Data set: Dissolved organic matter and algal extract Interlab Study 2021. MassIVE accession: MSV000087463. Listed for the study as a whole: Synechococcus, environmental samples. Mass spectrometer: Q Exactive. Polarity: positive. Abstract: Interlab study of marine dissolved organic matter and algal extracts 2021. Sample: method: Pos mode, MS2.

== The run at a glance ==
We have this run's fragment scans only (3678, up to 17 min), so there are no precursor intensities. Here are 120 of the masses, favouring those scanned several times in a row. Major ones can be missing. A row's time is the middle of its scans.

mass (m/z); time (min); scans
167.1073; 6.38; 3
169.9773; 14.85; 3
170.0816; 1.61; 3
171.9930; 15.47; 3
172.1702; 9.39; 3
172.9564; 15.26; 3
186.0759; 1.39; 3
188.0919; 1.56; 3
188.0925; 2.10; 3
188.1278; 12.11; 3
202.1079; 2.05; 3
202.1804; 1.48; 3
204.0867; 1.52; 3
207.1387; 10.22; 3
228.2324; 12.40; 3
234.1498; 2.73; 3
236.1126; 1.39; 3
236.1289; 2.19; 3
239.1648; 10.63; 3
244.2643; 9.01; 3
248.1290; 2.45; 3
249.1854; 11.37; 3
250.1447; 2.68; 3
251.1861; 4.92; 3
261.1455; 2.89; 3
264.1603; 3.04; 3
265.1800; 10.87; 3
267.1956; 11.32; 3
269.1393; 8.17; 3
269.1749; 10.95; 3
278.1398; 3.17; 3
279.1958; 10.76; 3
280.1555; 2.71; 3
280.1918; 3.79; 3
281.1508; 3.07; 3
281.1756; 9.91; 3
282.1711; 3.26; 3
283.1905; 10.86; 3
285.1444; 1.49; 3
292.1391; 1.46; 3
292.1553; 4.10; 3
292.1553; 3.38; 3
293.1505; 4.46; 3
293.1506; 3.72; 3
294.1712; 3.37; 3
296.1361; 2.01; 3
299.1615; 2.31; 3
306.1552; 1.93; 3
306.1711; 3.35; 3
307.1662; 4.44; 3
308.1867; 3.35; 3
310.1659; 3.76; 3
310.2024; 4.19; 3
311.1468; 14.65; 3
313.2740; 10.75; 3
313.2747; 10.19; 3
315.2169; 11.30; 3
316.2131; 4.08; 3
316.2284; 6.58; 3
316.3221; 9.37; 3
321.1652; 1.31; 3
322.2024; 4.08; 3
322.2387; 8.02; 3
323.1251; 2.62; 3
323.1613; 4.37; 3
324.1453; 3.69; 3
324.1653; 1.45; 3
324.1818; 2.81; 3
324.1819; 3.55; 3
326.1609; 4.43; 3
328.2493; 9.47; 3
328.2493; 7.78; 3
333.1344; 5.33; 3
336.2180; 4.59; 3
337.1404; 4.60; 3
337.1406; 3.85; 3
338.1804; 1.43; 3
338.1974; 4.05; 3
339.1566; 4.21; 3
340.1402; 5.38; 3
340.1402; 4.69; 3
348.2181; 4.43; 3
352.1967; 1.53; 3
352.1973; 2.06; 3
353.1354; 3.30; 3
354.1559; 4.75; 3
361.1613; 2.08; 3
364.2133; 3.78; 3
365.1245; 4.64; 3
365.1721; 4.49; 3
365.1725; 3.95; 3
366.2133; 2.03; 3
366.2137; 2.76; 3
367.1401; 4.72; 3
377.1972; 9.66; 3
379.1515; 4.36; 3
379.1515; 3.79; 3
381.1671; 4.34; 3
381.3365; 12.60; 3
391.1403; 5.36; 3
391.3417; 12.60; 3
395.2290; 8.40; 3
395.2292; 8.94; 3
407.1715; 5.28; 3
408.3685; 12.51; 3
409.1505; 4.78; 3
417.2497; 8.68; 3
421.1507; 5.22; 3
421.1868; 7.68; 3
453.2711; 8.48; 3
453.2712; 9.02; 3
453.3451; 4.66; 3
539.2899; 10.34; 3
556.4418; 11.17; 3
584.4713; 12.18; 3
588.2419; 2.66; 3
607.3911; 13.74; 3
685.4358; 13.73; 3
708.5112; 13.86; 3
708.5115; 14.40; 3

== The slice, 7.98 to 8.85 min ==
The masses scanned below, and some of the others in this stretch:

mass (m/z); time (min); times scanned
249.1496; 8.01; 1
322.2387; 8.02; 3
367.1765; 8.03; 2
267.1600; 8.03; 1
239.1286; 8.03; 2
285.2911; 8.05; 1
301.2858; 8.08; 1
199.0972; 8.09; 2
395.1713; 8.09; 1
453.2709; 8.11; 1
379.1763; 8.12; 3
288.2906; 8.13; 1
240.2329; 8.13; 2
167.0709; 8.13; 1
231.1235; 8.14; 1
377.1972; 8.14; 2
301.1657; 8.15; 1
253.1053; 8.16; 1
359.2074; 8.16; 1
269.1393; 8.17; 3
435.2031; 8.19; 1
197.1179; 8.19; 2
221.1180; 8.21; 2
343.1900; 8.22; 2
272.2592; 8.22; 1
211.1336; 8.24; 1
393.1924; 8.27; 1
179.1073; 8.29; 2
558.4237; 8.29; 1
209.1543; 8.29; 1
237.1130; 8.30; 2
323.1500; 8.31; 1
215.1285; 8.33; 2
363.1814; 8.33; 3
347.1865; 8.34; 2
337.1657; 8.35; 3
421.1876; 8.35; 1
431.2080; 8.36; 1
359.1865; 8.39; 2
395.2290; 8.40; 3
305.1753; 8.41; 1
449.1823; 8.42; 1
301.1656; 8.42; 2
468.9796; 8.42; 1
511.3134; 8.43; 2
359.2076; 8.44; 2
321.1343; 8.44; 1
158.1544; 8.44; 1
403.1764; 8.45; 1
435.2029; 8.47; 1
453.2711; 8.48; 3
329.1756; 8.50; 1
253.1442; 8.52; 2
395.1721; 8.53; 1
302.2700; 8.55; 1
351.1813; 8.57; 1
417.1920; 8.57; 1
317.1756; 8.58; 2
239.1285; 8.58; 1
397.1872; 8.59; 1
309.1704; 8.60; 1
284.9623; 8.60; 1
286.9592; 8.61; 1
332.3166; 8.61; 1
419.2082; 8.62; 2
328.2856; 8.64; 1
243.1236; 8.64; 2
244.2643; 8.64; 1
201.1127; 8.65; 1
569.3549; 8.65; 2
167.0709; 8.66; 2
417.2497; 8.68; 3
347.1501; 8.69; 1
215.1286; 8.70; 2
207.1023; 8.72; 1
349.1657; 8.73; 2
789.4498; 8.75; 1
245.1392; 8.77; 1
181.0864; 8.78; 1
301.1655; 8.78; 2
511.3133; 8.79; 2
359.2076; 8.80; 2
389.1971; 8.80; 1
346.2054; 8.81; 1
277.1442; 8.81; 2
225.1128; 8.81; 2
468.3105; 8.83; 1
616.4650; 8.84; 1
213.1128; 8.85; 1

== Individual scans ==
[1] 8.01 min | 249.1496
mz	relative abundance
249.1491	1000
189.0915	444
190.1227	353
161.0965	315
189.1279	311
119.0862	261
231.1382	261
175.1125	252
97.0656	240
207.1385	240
The ion is C15H21O3+.
Peak formulas, by exact mass: 97.0656 = C6H9O+ loss of C9H12O2 | 119.0862 = C9H11+ loss of C6H10O3 | 161.0965 = C11H13O+ loss of C4H8O2 | 175.1125 = C12H15O+ loss of C3H6O2 | 189.0915 = C12H13O2+ loss of C3H8O | 189.1279 = C13H17O+ loss of C2H4O2 | 207.1385 = C13H19O2+ loss of C2H2O | 231.1382 = C15H19O2+ loss of H2O | 249.1491 = C15H21O3+ (precursor)

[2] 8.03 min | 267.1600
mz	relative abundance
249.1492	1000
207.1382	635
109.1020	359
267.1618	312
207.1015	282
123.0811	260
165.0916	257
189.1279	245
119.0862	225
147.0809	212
The ion is C15H23O4+.
Peak formulas, by exact mass: 109.1020 = C8H13+ loss of C7H10O4 | 119.0862 = C9H11+ loss of C6H12O4 | 147.0809 = C10H11O+ loss of C5H12O3 | 165.0916 = C10H13O2+ loss of C5H10O2 | 189.1279 = C13H17O+ loss of C2H6O3 | 207.1015 = C12H15O3+ loss of C3H8O | 207.1382 = C13H19O2+ loss of C2H4O2 | 249.1492 = C15H21O3+ loss of H2O | 267.1618 = C15H23O4+ (precursor)

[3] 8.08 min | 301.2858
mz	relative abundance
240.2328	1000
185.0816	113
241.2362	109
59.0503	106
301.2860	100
Ion C17H37N2O2+, likely [M+H]+ of C17H36N2O2; structure open.
Ranked candidates for C17H36N2O2 [M+H]+: 0.26 lauramidopropyl dimethylamine oxide, CCCCCCCCCCCC(=O)NCCC[N+](C)(C)[O-] | 0.74 not listed
Peak formulas, by exact mass: 59.0503 = C3H7O+ | 240.2328 = C15H30NO+ loss of C2H7NO | 301.2860 = C17H37N2O2+ (precursor)

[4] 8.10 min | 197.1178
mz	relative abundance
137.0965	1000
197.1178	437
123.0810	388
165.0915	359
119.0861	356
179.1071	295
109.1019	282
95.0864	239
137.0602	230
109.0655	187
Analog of Methyl jasmonate (CCC=CCC1C(=O)CCC1CC(=O)OC); mass difference -28.0313, -C2H4. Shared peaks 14, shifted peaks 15. That gives C11H16O3 ([M+H]+). The link is tentative.
Peak formulas, by exact mass: 95.0864 = C7H11+ loss of C4H6O3 | 109.0655 = C7H9O+ loss of C4H8O2 | 109.1019 = C8H13+ loss of C3H4O3 | 119.0861 = C9H11+ loss of C2H6O3 | 137.0602 = C8H9O2+ loss of C3H8O | 137.0965 = C9H13O+ loss of C2H4O2 | 165.0915 = C10H13O2+ loss of CH4O | 179.1071 = C11H15O2+ loss of H2O | 197.1178 = C11H17O3+ (precursor)

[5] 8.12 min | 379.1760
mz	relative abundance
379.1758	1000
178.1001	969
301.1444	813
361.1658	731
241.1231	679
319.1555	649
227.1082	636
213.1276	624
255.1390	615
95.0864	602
Ion C20H27O7+, likely [M+H]+ of C20H26O7; structure open.
Peak formulas, by exact mass: 95.0864 = C7H11+ | 178.1001 = C11H14O2+• | 213.1276 = C15H17O+ loss of C5H10O6 | 227.1082 = C15H15O2+ loss of C5H12O5 | 241.1231 = C16H17O2+ loss of C4H10O5 | 255.1390 = C17H19O2+ loss of C3H8O5 | 301.1444 = C18H21O4+ loss of C2H6O3 | 319.1555 = C18H23O5+ loss of C2H4O2 | 361.1658 = C20H25O6+ loss of H2O | 379.1758 = C20H27O7+ (precursor)

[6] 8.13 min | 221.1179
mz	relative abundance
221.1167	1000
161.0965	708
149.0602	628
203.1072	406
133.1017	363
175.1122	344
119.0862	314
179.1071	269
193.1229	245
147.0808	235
The ion is C13H17O3+.
Peak formulas, by exact mass: 119.0862 = C9H11+ loss of C4H6O3 | 147.0808 = C10H11O+ loss of C3H6O2 | 149.0602 = C9H9O2+ loss of C4H8O | 161.0965 = C11H13O+ loss of C2H4O2 | 175.1122 = C12H15O+ loss of CH2O2 | 179.1071 = C11H15O2+ loss of C2H2O | 193.1229 = C12H17O2+ loss of CO | 203.1072 = C13H15O2+ loss of H2O | 221.1167 = C13H17O3+ (precursor)

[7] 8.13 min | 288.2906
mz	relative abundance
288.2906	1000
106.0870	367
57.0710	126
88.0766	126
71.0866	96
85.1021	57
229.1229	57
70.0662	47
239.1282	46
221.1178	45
The ion is C17H38NO2+.
Ranked candidates for C17H34O2 [M+NH4]+: 0.24 Methyl hexadecanoate, CCCCCCCCCCCCCCCC(=O)OC | 0.13 FA 17:0, CCCCCCCCCCCCCCCCC(=O)O | 0.63 not listed
Peak formulas, by exact mass: 57.0710 = C4H9+ | 70.0662 = C4H8N+ | 71.0866 = C5H11+ | 85.1021 = C6H13+ | 88.0766 = C4H10NO+ | 106.0870 = C4H12NO2+ loss of C13H26 | 288.2906 = C17H38NO2+ (precursor)

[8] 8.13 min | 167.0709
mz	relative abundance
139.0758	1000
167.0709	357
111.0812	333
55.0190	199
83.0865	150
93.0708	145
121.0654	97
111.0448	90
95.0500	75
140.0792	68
The ion is C9H11O3+.
Peak formulas, by exact mass: 55.0190 = C3H3O+ loss of C6H8O2 | 83.0865 = C6H11+ loss of C3O3 | 93.0708 = C7H9+ loss of C2H2O3 | 95.0500 = C6H7O+ loss of C3H4O2 | 111.0448 = C6H7O2+ loss of C3H4O | 111.0812 = C7H11O+ loss of C2O2 | 121.0654 = C8H9O+ loss of CH2O2 | 139.0758 = C8H11O2+ loss of CO | 167.0709 = C9H11O3+ (precursor)

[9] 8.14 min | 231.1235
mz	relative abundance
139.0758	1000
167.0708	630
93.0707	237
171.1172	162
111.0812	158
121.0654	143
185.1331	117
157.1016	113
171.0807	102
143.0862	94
Ion C11H19O5+, likely [M+H]+ of C11H18O5; structure open.
Ranked candidates for C11H18O5 [M+H]+: 0.17 dimethyl 4-oxononanedioate, COC(=O)CCCCC(=O)CCC(=O)OC | 0.83 not listed
Peak formulas, by exact mass: 93.0707 = C7H9+ loss of C4H10O5 | 111.0812 = C7H11O+ loss of C4H8O4 | 121.0654 = C8H9O+ | 139.0758 = C8H11O2+ loss of C3H8O3 | 167.0708 = C9H11O3+

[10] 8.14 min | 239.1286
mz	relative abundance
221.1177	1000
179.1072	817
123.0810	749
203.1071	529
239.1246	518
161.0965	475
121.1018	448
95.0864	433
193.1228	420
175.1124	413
Level 3: related to the [M+H]+ ion of Methyl jasmonate, CCC=CCC1C(=O)CCC1CC(=O)OC, with +O -H2 (+13.9793 Da). 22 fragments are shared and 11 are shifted. Formula C13H18O4, [M+H]+. The link is tentative.
Peak formulas, by exact mass: 95.0864 = C7H11+ loss of C6H8O4 | 161.0965 = C11H13O+ loss of C2H6O3 | 175.1124 = C12H15O+ loss of CH2O2 + H2O | 179.1072 = C11H15O2+ loss of C2H4O2 | 193.1228 = C12H17O2+ loss of CH2O2 | 203.1071 = C13H15O2+ loss of 2 H2O | 221.1177 = C13H17O3+ loss of H2O

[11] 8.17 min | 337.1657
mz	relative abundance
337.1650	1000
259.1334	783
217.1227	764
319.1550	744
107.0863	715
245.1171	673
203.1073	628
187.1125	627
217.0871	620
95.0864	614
Ion C18H25O6+, likely [M+H]+ of C18H24O6; structure open.
Peak formulas, by exact mass: 95.0864 = C7H11+ | 107.0863 = C8H11+ | 187.1125 = C13H15O+ loss of C5H10O5 | 203.1073 = C13H15O2+ loss of C5H10O4 | 217.0871 = C13H13O3+ loss of C5H12O3 | 217.1227 = C14H17O2+ loss of C4H8O4 | 245.1171 = C15H17O3+ loss of C3H8O3 | 259.1334 = C16H19O3+ loss of C2H6O3 | 319.1550 = C18H23O5+ loss of H2O | 337.1650 = C18H25O6+ (precursor)

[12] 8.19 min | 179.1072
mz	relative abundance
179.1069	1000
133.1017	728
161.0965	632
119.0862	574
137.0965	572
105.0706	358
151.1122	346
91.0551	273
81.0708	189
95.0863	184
The ion is C11H15O2+.
Peak formulas, by exact mass: 81.0708 = C6H9+ loss of C5H6O2 | 91.0551 = C7H7+ loss of C4H8O2 | 95.0863 = C7H11+ loss of C4H4O2 | 105.0706 = C8H9+ loss of C3H6O2 | 119.0862 = C9H11+ loss of C2H4O2 | 137.0965 = C9H13O+ loss of C2H2O | 151.1122 = C10H15O+ loss of CO | 161.0965 = C11H13O+ loss of H2O | 179.1069 = C11H15O2+ (precursor)

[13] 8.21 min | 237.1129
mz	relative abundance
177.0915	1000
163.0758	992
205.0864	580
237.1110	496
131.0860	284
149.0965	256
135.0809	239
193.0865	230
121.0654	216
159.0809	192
The ion is C13H17O4+.
Peak formulas, by exact mass: 121.0654 = C8H9O+ loss of C5H8O3 | 131.0860 = C10H11+ loss of C3H6O4 | 135.0809 = C9H11O+ loss of C4H6O3 | 149.0965 = C10H13O+ loss of C3H4O3 | 159.0809 = C11H11O+ loss of C2H6O3 | 163.0758 = C10H11O2+ loss of C3H6O2 | 177.0915 = C11H13O2+ loss of C2H4O2 | 193.0865 = C11H13O3+ loss of C2H4O | 205.0864 = C12H13O3+ loss of CH4O | 237.1110 = C13H17O4+ (precursor)

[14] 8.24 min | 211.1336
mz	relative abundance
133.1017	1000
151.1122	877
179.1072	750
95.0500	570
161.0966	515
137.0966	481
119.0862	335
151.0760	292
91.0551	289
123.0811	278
The ion is C12H19O3+.
Peak formulas, by exact mass: 91.0551 = C7H7+ loss of C5H12O3 | 95.0500 = C6H7O+ loss of C6H12O2 | 119.0862 = C9H11+ loss of C3H8O3 | 137.0966 = C9H13O+ loss of C3H6O2 | 151.0760 = C9H11O2+ loss of C3H8O | 151.1122 = C10H15O+ loss of C2H4O2 | 161.0966 = C11H13O+ | 179.1072 = C11H15O2+ loss of CH4O

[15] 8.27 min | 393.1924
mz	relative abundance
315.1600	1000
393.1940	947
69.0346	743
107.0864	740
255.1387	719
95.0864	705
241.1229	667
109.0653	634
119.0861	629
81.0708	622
The ion is C21H29O7+.
Peak formulas, by exact mass: 69.0346 = C4H5O+ | 81.0708 = C6H9+ | 95.0864 = C7H11+ | 107.0864 = C8H11+ | 109.0653 = C7H9O+ | 119.0861 = C9H11+ | 241.1229 = C16H17O2+ loss of C5H12O5 | 255.1387 = C17H19O2+ loss of C4H10O5 | 315.1600 = C19H23O4+ loss of C2H6O3 | 393.1940 = C21H29O7+ (precursor)

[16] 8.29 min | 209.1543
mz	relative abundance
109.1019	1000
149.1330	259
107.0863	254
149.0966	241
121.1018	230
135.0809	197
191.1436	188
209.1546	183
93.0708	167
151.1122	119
The ion is C13H21O2+.
Peak formulas, by exact mass: 93.0708 = C7H9+ loss of C6H12O2 | 107.0863 = C8H11+ loss of C5H10O2 | 109.1019 = C8H13+ loss of C5H8O2 | 135.0809 = C9H11O+ loss of C4H10O | 149.0966 = C10H13O+ loss of C3H8O | 149.1330 = C11H17+ loss of C2H4O2 | 151.1122 = C10H15O+ loss of C3H6O | 191.1436 = C13H19O+ loss of H2O | 209.1546 = C13H21O2+ (precursor)

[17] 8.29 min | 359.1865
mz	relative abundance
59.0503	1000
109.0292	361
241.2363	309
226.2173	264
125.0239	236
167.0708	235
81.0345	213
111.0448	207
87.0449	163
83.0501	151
The ion is C21H27O5+.
Peak formulas, by exact mass: 59.0503 = C3H7O+ | 81.0345 = C5H5O+ | 83.0501 = C5H7O+ | 87.0449 = C4H7O2+ | 109.0292 = C6H5O2+ | 111.0448 = C6H7O2+ | 125.0239 = C6H5O3+ | 167.0708 = C9H11O3+ loss of C12H16O2

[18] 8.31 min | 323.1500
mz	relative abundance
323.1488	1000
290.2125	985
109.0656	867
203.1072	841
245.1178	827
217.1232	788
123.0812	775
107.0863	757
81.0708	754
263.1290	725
Ion C17H23O6+, likely [M+H]+ of C17H22O6; structure open.
Peak formulas, by exact mass: 81.0708 = C6H9+ | 107.0863 = C8H11+ | 109.0656 = C7H9O+ | 203.1072 = C13H15O2+ loss of C4H8O4 | 217.1232 = C14H17O2+ loss of C3H6O4 | 245.1178 = C15H17O3+ loss of C2H6O3 | 263.1290 = C15H19O4+ loss of C2H4O2 | 323.1488 = C17H23O6+ (precursor)

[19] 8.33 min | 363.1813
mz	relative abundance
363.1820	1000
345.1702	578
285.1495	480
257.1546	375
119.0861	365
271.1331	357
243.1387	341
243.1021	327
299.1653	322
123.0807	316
Ion C20H27O6+, likely [M+H]+ of C20H26O6; structure open.
Peak formulas, by exact mass: 119.0861 = C9H11+ | 243.1021 = C15H15O3+ loss of C5H12O3 | 243.1387 = C16H19O2+ loss of C4H8O4 | 257.1546 = C17H21O2+ loss of C3H6O4 | 271.1331 = C17H19O3+ loss of C3H8O3 | 285.1495 = C18H21O3+ loss of C2H6O3 | 299.1653 = C19H23O3+ loss of CH2O2 + H2O | 345.1702 = C20H25O5+ loss of H2O | 363.1820 = C20H27O6+ (precursor)

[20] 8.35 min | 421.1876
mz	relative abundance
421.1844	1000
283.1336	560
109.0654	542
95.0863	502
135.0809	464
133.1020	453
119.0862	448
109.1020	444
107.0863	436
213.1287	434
The ion is C22H29O8+.
Peak formulas, by exact mass: 95.0863 = C7H11+ | 107.0863 = C8H11+ | 109.0654 = C7H9O+ | 109.1020 = C8H13+ | 119.0862 = C9H11+ | 135.0809 = C9H11O+ | 213.1287 = C15H17O+ | 283.1336 = C18H19O3+ loss of C4H10O5 | 421.1844 = C22H29O8+ (precursor)

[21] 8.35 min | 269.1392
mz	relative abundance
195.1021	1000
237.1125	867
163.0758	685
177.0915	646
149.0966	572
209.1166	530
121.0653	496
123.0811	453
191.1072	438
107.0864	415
Ion C14H21O5+, likely [M+H]+ of C14H20O5; structure open.
Peak formulas, by exact mass: 107.0864 = C8H11+ loss of C6H10O5 | 121.0653 = C8H9O+ loss of C6H12O4 | 149.0966 = C10H13O+ loss of C4H8O4 | 163.0758 = C10H11O2+ loss of C4H10O3 | 177.0915 = C11H13O2+ loss of C3H8O3 | 191.1072 = C12H15O2+ loss of C2H6O3 | 195.1021 = C11H15O3+ loss of C3H6O2 | 237.1125 = C13H17O4+ loss of CH4O

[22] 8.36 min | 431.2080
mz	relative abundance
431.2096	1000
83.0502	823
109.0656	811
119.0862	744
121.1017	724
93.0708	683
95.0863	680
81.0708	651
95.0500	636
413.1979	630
Ion C24H31O7+, likely [M+H]+ of C24H30O7; structure open.
Peak formulas, by exact mass: 81.0708 = C6H9+ | 83.0502 = C5H7O+ | 93.0708 = C7H9+ | 95.0500 = C6H7O+ | 95.0863 = C7H11+ | 109.0656 = C7H9O+ | 119.0862 = C9H11+ | 413.1979 = C24H29O6+ loss of H2O | 431.2096 = C24H31O7+ (precursor)

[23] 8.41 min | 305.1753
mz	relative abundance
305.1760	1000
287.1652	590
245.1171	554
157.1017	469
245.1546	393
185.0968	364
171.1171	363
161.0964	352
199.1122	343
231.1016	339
The ion is C18H25O4+.
Peak formulas, by exact mass: 157.1017 = C12H13+ loss of C6H12O4 | 161.0964 = C11H13O+ loss of C7H12O3 | 171.1171 = C13H15+ loss of C5H10O4 | 185.0968 = C13H13O+ loss of C5H12O3 | 199.1122 = C14H15O+ loss of C4H10O3 | 231.1016 = C14H15O3+ loss of C4H10O | 245.1171 = C15H17O3+ loss of C3H8O | 245.1546 = C16H21O2+ loss of C2H4O2 | 287.1652 = C18H23O3+ loss of H2O | 305.1760 = C18H25O4+ (precursor)

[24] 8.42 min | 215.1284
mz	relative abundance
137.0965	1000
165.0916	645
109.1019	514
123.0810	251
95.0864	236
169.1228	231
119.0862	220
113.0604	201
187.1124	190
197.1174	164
Ion C11H19O4+, likely [M+H]+ of C11H18O4; structure open.
Peak formulas, by exact mass: 95.0864 = C7H11+ loss of C4H8O4 | 109.1019 = C8H13+ loss of C3H6O4 | 113.0604 = C6H9O2+ loss of C5H10O2 | 119.0862 = C9H11+ | 137.0965 = C9H13O+ loss of C2H6O3 | 165.0916 = C10H13O2+ | 169.1228 = C10H17O2+ loss of CH2O2 | 197.1174 = C11H17O3+ loss of H2O

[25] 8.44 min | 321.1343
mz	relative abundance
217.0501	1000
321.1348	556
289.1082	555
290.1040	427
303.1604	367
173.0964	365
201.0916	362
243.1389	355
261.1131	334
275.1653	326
Ion C17H21O6+, likely [M+H]+ of C17H20O6; structure open.
Peak formulas, by exact mass: 173.0964 = C12H13O+ loss of C5H8O5 | 201.0916 = C13H13O2+ loss of C4H8O4 | 217.0501 = C12H9O4+ loss of C5H12O2 | 243.1389 = C16H19O2+ loss of CH2O4 | 261.1131 = C15H17O4+ loss of C2H4O2 | 289.1082 = C16H17O5+ loss of CH4O | 321.1348 = C17H21O6+ (precursor)

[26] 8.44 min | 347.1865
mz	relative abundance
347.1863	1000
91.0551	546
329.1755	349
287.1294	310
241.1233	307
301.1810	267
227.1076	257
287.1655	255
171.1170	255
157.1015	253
The ion is C20H27O5+.
Peak formulas, by exact mass: 91.0551 = C7H7+ | 157.1015 = C12H13+ loss of C8H14O5 | 171.1170 = C13H15+ loss of C7H12O5 | 227.1076 = C15H15O2+ loss of C5H12O3 | 241.1233 = C16H17O2+ loss of C4H10O3 | 287.1294 = C17H19O4+ loss of C3H8O | 287.1655 = C18H23O3+ loss of C2H4O2 | 301.1810 = C19H25O3+ loss of CH2O2 | 329.1755 = C20H25O4+ loss of H2O | 347.1863 = C20H27O5+ (precursor)

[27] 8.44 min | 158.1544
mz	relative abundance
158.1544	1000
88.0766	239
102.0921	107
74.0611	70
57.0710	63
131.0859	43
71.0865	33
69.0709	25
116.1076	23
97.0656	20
The ion is C9H20NO+.
Peak formulas, by exact mass: 57.0710 = C4H9+ loss of C5H11NO | 69.0709 = C5H9+ loss of C4H11NO | 71.0865 = C5H11+ loss of C4H9NO | 74.0611 = C3H8NO+ loss of C6H12 | 88.0766 = C4H10NO+ loss of C5H10 | 102.0921 = C5H12NO+ loss of C4H8 | 116.1076 = C6H14NO+ loss of C3H6 | 158.1544 = C9H20NO+ (precursor)

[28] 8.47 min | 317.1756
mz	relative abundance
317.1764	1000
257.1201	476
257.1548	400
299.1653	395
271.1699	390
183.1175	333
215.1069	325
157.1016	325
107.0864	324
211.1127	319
The ion is C19H25O4+.
Peak formulas, by exact mass: 107.0864 = C8H11+ | 157.1016 = C12H13+ loss of C7H12O4 | 183.1175 = C14H15+ loss of C5H10O4 | 211.1127 = C15H15O+ loss of C4H10O3 | 215.1069 = C14H15O2+ loss of C5H10O2 | 257.1201 = C16H17O3+ loss of C3H8O | 257.1548 = C17H21O2+ loss of C2H4O2 | 271.1699 = C18H23O2+ loss of CH2O2 | 299.1653 = C19H23O3+ loss of H2O | 317.1764 = C19H25O4+ (precursor)

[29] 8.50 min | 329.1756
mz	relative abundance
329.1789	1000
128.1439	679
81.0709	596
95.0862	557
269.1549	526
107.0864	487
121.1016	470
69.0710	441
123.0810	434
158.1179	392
The ion is C20H25O4+.
Ranked candidates for C20H24O4 [M+H]+: 0.22 Crocetin, CC(C=CC=C(C)C(=O)O)=CC=CC=C(C)C=CC=C(C)C(=O)O | 0.78 not listed
Peak formulas, by exact mass: 69.0710 = C5H9+ | 81.0709 = C6H9+ | 95.0862 = C7H11+ | 107.0864 = C8H11+ | 269.1549 = C18H21O2+ loss of C2H4O2 | 329.1789 = C20H25O4+ (precursor)

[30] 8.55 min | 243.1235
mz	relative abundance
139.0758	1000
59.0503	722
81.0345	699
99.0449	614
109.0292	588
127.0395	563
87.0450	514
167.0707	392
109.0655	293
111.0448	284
The ion is C12H19O5+.
Ranked candidates for C12H18O5 [M+H]+: 0.10 CC1(C)OC2CC3OC(C)(C)OC3C(=O)C2O1 | 0.90 not listed
Peak formulas, by exact mass: 59.0503 = C3H7O+ loss of C9H12O4 | 81.0345 = C5H5O+ loss of C7H14O4 | 87.0450 = C4H7O2+ loss of C8H12O3 | 99.0449 = C5H7O2+ loss of C7H12O3 | 109.0292 = C6H5O2+ loss of C6H14O3 | 109.0655 = C7H9O+ loss of C5H10O4 | 111.0448 = C6H7O2+ loss of C6H12O3 | 127.0395 = C6H7O3+ loss of C6H12O2 | 139.0758 = C8H11O2+ loss of C4H8O3 | 167.0707 = C9H11O3+ loss of C3H8O2

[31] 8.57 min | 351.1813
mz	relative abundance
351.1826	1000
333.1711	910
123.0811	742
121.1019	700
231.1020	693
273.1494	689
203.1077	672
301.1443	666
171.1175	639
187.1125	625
Ion C19H27O6+, likely [M+H]+ of C19H26O6; structure open.
Ranked candidates for C19H26O6 [M+H]+: 0.05 Paecilomycine A, C=C1CC2OC(=O)C(C)C2C(C)(CC(=O)O)C1CCC(C)=CC(=O)O | 0.05 COC1C2OC(=O)C(C2C(C)C)C2C3OC3C3(CC(=O)C(C)O3)C12C (in silico) | 0.90 not listed
Peak formulas, by exact mass: 171.1175 = C13H15+ loss of C6H12O6 | 187.1125 = C13H15O+ loss of C6H12O5 | 203.1077 = C13H15O2+ loss of C6H12O4 | 231.1020 = C14H15O3+ loss of C5H12O3 | 273.1494 = C17H21O3+ loss of C2H6O3 | 301.1443 = C18H21O4+ | 333.1711 = C19H25O5+ loss of H2O | 351.1826 = C19H27O6+ (precursor)

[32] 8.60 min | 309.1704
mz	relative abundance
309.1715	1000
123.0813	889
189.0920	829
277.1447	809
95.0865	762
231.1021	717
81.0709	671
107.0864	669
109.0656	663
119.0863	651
Ion C17H25O5+, likely [M+H]+ of C17H24O5; structure open.
Peak formulas, by exact mass: 81.0709 = C6H9+ | 95.0865 = C7H11+ | 107.0864 = C8H11+ | 109.0656 = C7H9O+ | 119.0863 = C9H11+ loss of C8H14O5 | 189.0920 = C12H13O2+ loss of C5H12O3 | 231.1021 = C14H15O3+ | 277.1447 = C16H21O4+ loss of CH4O | 309.1715 = C17H25O5+ (precursor)

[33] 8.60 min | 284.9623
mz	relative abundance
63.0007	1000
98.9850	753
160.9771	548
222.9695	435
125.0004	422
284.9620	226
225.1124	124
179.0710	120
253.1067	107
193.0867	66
Level 3: C6H12Cl3O4P | [M+H]+ | Tris(2-chloroethyl) phosphate or isomer | O=P(OCCCl)(OCCCl)OCCCl. Class: Organic acids and derivatives / Organic phosphoric acids and derivatives.

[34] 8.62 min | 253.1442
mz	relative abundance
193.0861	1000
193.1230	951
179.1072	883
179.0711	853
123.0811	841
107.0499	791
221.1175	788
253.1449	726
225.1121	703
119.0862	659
The ion is C14H21O4+.
Peak formulas, by exact mass: 107.0499 = C7H7O+ loss of C7H14O3 | 119.0862 = C9H11+ loss of C5H10O4 | 179.0711 = C10H11O3+ loss of C4H10O | 179.1072 = C11H15O2+ loss of C3H6O2 | 193.0861 = C11H13O3+ loss of C3H8O | 193.1230 = C12H17O2+ loss of C2H4O2 | 221.1175 = C13H17O3+ loss of CH4O | 225.1121 = C12H17O4+ loss of C2H4 | 253.1449 = C14H21O4+ (precursor)

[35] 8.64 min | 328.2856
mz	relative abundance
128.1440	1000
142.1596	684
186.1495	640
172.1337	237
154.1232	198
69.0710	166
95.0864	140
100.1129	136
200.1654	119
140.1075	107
The ion is C19H38NO3+.
Peak formulas, by exact mass: 69.0710 = C5H9+ | 95.0864 = C7H11+ | 100.1129 = C6H14N+ | 128.1440 = C8H18N+ | 140.1075 = C8H14NO+ loss of C11H24O2 | 142.1596 = C9H20N+ loss of C10H18O3 | 154.1232 = C9H16NO+ loss of C10H22O2 | 172.1337 = C9H18NO2+ loss of C10H20O | 186.1495 = C10H20NO2+ loss of C9H18O | 200.1654 = C11H22NO2+ loss of C8H16O

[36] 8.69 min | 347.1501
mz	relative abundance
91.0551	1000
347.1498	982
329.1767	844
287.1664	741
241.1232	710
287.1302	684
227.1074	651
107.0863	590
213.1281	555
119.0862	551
The ion is C19H23O6+.
Peak formulas, by exact mass: 91.0551 = C7H7+ | 107.0863 = C8H11+ | 119.0862 = C9H11+ | 213.1281 = C15H17O+ loss of C4H6O5 | 227.1074 = C15H15O2+ loss of C4H8O4 | 241.1232 = C16H17O2+ loss of C3H6O4 | 287.1302 = C17H19O4+ loss of C2H4O2 | 347.1498 = C19H23O6+ (precursor)

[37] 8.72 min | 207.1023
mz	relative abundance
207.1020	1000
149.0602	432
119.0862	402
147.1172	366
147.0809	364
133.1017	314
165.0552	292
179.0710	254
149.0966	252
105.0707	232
The ion is C12H15O3+.
Peak formulas, by exact mass: 105.0707 = C8H9+ loss of C4H6O3 | 119.0862 = C9H11+ loss of C3H4O3 | 147.0809 = C10H11O+ loss of C2H4O2 | 149.0602 = C9H9O2+ loss of C3H6O | 149.0966 = C10H13O+ loss of C2H2O2 | 165.0552 = C9H9O3+ loss of C3H6 | 179.0710 = C10H11O3+ loss of C2H4 | 207.1020 = C12H15O3+ (precursor)

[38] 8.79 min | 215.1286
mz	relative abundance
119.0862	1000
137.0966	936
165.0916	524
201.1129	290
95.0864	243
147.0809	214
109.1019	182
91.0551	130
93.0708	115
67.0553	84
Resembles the [M+H]+ spectrum of 10-Methoxy-10-oxodecanoic acid (COC(=O)CCCCCCCCC(=O)O, m/z 217.1434); the precursor differs by -H2. (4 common, 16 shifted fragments) Likely C11H18O4, observed as [M+H]+. The link is tentative.
Peak formulas, by exact mass: 67.0553 = C5H7+ loss of C6H12O4 | 91.0551 = C7H7+ | 93.0708 = C7H9+ loss of C4H10O4 | 95.0864 = C7H11+ loss of C4H8O4 | 109.1019 = C8H13+ loss of C3H6O4 | 119.0862 = C9H11+ | 137.0966 = C9H13O+ loss of C2H6O3 | 147.0809 = C10H11O+ | 165.0916 = C10H13O2+ | 201.1129 = C10H17O4+ loss of CH2

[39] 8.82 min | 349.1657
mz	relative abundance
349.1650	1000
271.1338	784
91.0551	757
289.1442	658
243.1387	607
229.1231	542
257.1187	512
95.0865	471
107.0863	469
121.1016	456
The ion is C19H25O6+.
Peak formulas, by exact mass: 91.0551 = C7H7+ | 95.0865 = C7H11+ | 107.0863 = C8H11+ | 229.1231 = C15H17O2+ loss of C4H8O4 | 243.1387 = C16H19O2+ loss of C3H6O4 | 257.1187 = C16H17O3+ loss of C3H8O3 | 271.1338 = C17H19O3+ loss of C2H6O3 | 289.1442 = C17H21O4+ loss of C2H4O2 | 349.1650 = C19H25O6+ (precursor)

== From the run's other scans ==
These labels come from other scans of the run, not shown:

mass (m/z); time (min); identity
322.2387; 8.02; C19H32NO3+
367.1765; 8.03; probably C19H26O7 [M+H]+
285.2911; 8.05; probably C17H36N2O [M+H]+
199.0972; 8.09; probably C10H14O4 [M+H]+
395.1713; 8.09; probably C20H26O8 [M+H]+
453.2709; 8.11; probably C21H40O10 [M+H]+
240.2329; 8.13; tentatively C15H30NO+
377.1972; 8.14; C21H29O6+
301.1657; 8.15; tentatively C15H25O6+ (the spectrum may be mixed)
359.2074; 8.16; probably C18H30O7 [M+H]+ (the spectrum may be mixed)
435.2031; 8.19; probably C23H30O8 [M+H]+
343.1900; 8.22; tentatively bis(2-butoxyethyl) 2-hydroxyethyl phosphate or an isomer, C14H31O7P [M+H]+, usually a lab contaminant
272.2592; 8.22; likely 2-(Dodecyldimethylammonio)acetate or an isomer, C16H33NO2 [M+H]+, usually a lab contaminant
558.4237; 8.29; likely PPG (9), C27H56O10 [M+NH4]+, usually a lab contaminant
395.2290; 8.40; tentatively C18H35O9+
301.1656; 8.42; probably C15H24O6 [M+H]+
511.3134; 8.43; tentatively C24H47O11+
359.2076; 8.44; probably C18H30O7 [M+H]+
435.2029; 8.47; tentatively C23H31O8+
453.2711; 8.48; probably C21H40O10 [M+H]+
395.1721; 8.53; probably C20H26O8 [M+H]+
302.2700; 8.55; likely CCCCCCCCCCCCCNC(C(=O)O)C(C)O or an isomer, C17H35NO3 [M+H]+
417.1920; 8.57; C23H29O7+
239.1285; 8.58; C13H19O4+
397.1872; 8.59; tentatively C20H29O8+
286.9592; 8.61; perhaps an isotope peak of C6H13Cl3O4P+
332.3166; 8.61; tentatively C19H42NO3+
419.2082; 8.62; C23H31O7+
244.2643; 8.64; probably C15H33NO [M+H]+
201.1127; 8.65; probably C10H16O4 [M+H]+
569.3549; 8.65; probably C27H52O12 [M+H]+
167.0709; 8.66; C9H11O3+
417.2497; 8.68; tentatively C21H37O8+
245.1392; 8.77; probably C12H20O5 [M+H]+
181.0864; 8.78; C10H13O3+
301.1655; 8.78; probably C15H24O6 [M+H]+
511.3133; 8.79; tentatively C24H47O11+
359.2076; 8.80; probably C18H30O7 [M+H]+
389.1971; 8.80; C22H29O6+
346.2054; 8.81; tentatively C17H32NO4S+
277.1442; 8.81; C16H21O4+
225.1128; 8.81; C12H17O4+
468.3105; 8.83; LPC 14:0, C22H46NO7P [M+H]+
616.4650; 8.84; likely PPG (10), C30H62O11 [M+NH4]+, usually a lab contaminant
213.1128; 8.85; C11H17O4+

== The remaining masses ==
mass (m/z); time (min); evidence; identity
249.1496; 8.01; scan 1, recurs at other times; C15H21O3+ (perhaps background, or a peak's tail)
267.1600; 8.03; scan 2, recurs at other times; C15H23O4+ (perhaps background, or a peak's tail)
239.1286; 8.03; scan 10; probably C13H18O4 [M+H]+
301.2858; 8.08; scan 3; probably C17H36N2O2 [M+H]+
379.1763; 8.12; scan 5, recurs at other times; probably C20H26O7 [M+H]+ (perhaps background, or a peak's tail)
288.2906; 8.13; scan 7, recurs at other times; C17H38NO2+ (perhaps background, or a peak's tail)
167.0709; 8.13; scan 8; C9H11O3+
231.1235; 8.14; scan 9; probably C11H18O5 [M+H]+
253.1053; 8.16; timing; probably [M+Na]+ of the molecule that gives 231.1235 (C11H18O5)
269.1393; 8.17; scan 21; probably C14H20O5 [M+H]+
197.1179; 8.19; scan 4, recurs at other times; probably C11H16O3 [M+H]+ (perhaps background, or a peak's tail)
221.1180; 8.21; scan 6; C13H17O3+
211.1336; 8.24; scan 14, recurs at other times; C12H19O3+ (perhaps background, or a peak's tail)
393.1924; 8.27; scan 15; C21H29O7+
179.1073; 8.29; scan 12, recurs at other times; C11H15O2+ (perhaps background, or a peak's tail)
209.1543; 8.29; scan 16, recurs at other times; C13H21O2+ (perhaps background, or a peak's tail)
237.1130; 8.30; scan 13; C13H17O4+
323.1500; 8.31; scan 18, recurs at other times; probably C17H22O6 [M+H]+ (perhaps background, or a peak's tail)
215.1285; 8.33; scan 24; probably C11H18O4 [M+H]+
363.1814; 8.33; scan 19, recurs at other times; probably C20H26O6 [M+H]+ (perhaps background, or a peak's tail)
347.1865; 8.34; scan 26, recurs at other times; C20H27O5+ (perhaps background, or a peak's tail)
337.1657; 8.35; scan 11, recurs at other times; probably C18H24O6 [M+H]+ (perhaps background, or a peak's tail)
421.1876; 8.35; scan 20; C22H29O8+
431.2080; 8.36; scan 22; probably C24H30O7 [M+H]+
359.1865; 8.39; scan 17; C21H27O5+
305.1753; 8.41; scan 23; C18H25O4+
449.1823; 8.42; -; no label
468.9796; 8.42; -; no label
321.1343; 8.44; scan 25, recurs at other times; probably C17H20O6 [M+H]+ (perhaps background, or a peak's tail)
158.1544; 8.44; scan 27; C9H20NO+
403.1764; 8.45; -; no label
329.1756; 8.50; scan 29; C20H25O4+
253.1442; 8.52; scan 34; C14H21O4+
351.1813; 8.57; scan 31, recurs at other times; probably C19H26O6 [M+H]+ (perhaps background, or a peak's tail)
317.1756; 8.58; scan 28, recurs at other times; C19H25O4+ (perhaps background, or a peak's tail)
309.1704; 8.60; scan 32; probably C17H24O5 [M+H]+
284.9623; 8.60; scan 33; tentatively Tris(2-chloroethyl) phosphate or an isomer, C6H12Cl3O4P [M+H]+, usually a lab contaminant
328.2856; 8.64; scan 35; C19H38NO3+
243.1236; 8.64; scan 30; C12H19O5+
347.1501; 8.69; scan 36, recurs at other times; C19H23O6+ (perhaps background, or a peak's tail)
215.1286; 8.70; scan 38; probably C11H18O4 [M+H]+
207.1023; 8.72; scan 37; C12H15O3+
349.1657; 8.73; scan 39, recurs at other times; C19H25O6+ (perhaps background, or a peak's tail)
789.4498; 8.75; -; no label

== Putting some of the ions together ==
- At 8.14 min, 2 masses probably come from one molecule, C11H18O5: 231.1235 [M+H]+ and 253.1053 [M+Na]+.